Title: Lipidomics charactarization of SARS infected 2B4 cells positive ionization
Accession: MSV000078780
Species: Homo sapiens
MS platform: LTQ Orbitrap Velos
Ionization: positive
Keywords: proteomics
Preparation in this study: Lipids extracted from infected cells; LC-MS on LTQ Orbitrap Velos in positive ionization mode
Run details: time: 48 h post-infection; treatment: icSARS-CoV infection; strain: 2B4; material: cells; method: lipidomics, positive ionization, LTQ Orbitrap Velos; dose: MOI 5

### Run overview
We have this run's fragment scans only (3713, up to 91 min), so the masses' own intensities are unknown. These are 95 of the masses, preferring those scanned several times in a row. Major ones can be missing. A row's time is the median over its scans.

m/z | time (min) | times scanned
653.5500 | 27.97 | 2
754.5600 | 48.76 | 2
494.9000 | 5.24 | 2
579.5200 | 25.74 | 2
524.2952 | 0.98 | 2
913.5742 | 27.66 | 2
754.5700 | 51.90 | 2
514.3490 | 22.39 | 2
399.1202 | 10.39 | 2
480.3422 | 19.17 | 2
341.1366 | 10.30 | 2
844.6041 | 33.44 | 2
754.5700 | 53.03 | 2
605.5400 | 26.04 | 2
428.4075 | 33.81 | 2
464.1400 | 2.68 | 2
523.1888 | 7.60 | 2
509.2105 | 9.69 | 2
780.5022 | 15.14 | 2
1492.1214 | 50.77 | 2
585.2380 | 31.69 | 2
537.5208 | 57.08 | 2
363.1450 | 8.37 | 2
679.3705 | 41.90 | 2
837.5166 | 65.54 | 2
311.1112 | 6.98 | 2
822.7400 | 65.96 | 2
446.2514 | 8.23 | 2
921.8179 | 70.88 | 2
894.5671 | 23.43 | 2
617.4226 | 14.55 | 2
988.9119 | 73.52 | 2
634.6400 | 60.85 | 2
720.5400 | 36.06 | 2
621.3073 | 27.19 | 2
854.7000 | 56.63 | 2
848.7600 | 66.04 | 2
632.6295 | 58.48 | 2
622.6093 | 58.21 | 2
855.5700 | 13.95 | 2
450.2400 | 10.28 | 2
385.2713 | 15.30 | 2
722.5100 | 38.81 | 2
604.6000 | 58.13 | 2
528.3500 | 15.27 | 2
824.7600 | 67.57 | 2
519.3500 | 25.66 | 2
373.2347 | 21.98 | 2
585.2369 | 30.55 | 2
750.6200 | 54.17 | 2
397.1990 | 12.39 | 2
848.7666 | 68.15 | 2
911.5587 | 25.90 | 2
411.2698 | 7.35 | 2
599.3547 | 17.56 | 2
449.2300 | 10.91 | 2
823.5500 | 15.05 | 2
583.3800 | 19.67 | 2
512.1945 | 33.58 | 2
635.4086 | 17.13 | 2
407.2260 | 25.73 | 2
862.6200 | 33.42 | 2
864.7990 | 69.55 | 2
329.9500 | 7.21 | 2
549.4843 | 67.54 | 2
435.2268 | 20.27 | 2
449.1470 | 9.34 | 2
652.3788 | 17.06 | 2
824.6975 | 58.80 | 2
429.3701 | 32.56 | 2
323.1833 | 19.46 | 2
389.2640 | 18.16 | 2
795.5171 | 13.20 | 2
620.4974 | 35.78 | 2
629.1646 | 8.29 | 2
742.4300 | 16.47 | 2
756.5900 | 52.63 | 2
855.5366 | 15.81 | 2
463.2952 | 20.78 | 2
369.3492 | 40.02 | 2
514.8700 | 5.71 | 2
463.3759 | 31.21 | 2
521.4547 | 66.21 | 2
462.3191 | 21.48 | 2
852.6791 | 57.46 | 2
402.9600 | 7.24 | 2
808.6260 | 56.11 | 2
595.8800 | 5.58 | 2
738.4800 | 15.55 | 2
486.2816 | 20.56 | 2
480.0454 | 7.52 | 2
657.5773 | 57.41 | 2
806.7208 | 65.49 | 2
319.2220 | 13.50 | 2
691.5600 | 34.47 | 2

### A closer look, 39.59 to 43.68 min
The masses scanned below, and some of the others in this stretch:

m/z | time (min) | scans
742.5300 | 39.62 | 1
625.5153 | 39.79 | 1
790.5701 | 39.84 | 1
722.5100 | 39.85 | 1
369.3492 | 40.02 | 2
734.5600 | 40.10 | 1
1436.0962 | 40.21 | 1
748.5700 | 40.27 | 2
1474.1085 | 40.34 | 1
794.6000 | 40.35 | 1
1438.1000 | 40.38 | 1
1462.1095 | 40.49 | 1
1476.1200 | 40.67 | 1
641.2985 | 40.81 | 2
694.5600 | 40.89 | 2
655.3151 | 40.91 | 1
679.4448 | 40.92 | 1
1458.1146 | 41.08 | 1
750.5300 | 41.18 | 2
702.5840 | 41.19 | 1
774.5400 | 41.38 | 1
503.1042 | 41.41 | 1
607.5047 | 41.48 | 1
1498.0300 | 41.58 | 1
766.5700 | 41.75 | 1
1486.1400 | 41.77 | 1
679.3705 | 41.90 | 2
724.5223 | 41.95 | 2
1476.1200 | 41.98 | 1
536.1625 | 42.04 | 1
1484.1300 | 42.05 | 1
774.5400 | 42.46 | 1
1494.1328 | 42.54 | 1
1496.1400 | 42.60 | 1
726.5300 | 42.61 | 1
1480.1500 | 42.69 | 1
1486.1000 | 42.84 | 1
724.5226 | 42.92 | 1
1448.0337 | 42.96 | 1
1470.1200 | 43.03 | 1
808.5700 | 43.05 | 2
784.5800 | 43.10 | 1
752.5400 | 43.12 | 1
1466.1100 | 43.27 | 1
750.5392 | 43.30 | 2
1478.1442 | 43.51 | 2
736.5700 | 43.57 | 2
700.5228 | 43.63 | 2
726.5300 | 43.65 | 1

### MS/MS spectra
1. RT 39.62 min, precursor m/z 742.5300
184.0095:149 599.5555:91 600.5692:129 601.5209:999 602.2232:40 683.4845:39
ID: Tentative composition C39H78NNaO8P+. A better scan would help confirm this.

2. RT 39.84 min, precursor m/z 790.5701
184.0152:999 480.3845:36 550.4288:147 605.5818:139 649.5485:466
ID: Tentative composition C46H81NO7P+.

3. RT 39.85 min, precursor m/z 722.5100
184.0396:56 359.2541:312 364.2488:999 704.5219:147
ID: Tentative composition C41H73NO7P+. A better scan would help confirm this.

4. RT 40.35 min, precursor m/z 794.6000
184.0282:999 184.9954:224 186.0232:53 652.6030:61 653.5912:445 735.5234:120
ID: Tentative composition C46H85NO7P+. A better scan would help confirm this.

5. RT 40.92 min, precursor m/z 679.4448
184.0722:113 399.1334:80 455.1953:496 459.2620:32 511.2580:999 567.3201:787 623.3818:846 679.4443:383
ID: Ion C42H64O5P+, likely [M+H]+ of C42H63O5P; structure open.

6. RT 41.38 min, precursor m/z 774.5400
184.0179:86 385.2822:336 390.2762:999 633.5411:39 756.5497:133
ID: Tentative composition C45H77NO7P+. A better scan would help confirm this.

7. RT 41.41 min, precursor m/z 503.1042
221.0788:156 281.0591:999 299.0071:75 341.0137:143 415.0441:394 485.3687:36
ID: Likely siloxane background ion. A better scan would help confirm this.

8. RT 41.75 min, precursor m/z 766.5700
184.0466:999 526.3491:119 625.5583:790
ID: Tentative composition C44H81NO7P+. A better scan would help confirm this.

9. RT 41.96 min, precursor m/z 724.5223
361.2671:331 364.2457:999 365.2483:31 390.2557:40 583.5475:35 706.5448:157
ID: Composition C41H75NO7P+; not identified further. A better scan would help confirm this.

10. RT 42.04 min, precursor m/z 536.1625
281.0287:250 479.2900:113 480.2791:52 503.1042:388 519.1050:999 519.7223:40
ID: Likely siloxane background ion. A better scan would help confirm this.

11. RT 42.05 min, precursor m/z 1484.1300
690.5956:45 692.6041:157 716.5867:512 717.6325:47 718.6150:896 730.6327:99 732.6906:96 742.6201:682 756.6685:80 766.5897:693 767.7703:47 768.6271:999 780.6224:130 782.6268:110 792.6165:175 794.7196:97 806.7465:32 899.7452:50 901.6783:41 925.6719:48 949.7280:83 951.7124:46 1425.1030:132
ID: Tentative composition C84H161N2O14P2+. This ion alone may not settle the call. Some main peaks are unassigned, so the spectrum may be mixed.

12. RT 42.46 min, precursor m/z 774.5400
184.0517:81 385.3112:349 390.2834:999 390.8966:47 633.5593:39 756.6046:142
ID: Tentative composition C45H77NO7P+. A better scan would help confirm this.

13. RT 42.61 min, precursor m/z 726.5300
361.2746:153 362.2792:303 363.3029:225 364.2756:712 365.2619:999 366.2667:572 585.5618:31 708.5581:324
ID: Tentative composition C41H75NO7P+. The selected precursor is its M+2 isotope peak.

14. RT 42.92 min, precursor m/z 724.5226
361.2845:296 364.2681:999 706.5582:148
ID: Tentative composition C41H75NO7P+.

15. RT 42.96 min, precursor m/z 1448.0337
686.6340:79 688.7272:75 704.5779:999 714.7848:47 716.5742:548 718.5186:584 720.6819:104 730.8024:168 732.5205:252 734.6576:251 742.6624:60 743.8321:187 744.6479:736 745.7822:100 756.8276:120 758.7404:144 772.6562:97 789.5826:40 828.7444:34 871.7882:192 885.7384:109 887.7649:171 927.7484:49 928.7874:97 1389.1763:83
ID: Tentative composition C82H149N2O14P2+. This ion alone may not settle the call. Some main peaks are unassigned, so the spectrum may be mixed.

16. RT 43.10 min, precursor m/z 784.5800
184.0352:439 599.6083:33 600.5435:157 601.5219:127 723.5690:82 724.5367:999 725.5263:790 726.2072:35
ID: Tentatively the lipid PC 36:3 (C44H82NO8P, [M+H]+). A better scan would help confirm this.

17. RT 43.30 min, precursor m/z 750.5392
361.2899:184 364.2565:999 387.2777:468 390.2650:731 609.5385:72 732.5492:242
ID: Composition C43H77NO7P+; not identified further. A better scan would help confirm this.

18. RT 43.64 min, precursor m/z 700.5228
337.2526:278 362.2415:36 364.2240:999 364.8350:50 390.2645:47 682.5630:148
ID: Tentative composition C39H75NO7P+. A better scan would help confirm this.

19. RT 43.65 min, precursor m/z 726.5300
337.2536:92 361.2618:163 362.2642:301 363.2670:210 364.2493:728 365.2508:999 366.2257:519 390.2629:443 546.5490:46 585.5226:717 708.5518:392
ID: Tentative composition C41H75NO7P+. The selected precursor is its M+2 isotope peak.

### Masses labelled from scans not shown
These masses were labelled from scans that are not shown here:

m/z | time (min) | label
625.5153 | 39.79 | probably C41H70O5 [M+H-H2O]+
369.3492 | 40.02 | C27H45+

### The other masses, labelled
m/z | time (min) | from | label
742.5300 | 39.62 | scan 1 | tentatively C39H78NNaO8P+
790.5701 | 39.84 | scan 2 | tentatively C46H81NO7P+
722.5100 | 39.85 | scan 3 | tentatively C41H73NO7P+
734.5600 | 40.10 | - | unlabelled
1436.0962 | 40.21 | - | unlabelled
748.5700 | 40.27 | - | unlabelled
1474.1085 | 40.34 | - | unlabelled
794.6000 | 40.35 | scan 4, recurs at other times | tentatively C46H85NO7P+ (perhaps background, or a peak's tail)
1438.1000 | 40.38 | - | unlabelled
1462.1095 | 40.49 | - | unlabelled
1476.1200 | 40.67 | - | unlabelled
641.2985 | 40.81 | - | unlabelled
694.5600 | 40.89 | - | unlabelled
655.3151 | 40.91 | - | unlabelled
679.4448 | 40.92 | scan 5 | probably C42H63O5P [M+H]+
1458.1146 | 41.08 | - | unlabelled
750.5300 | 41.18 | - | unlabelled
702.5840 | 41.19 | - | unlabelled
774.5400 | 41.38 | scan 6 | tentatively C45H77NO7P+
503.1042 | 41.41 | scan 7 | probably a siloxane background ion
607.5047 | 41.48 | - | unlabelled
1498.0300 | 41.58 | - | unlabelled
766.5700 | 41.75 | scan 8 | tentatively C44H81NO7P+
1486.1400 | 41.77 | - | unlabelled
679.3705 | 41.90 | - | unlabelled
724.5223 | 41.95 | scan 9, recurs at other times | probably C41H75NO7P+ (perhaps background, or a peak's tail)
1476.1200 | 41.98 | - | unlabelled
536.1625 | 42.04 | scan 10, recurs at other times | probably a siloxane background ion (perhaps background, or a peak's tail)
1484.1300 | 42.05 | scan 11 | tentatively C84H161N2O14P2+ (the spectrum may be mixed)
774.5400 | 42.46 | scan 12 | tentatively C45H77NO7P+
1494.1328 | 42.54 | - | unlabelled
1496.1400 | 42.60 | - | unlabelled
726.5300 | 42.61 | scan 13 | perhaps an isotope peak of C41H75NO7P+
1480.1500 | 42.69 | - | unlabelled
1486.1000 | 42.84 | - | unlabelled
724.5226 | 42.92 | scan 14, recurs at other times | tentatively C41H75NO7P+ (perhaps background, or a peak's tail)
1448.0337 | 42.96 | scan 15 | tentatively C82H149N2O14P2+ (the spectrum may be mixed)
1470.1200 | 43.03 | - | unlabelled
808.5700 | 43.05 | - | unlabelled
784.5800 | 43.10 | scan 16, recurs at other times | tentatively PC 36:3, C44H82NO8P [M+H]+ (perhaps background, or a peak's tail)
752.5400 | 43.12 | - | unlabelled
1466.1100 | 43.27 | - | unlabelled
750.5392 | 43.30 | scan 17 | probably C43H77NO7P+
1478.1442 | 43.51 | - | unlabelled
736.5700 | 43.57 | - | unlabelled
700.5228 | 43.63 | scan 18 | tentatively C39H75NO7P+
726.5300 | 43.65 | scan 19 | perhaps an isotope peak of C41H75NO7P+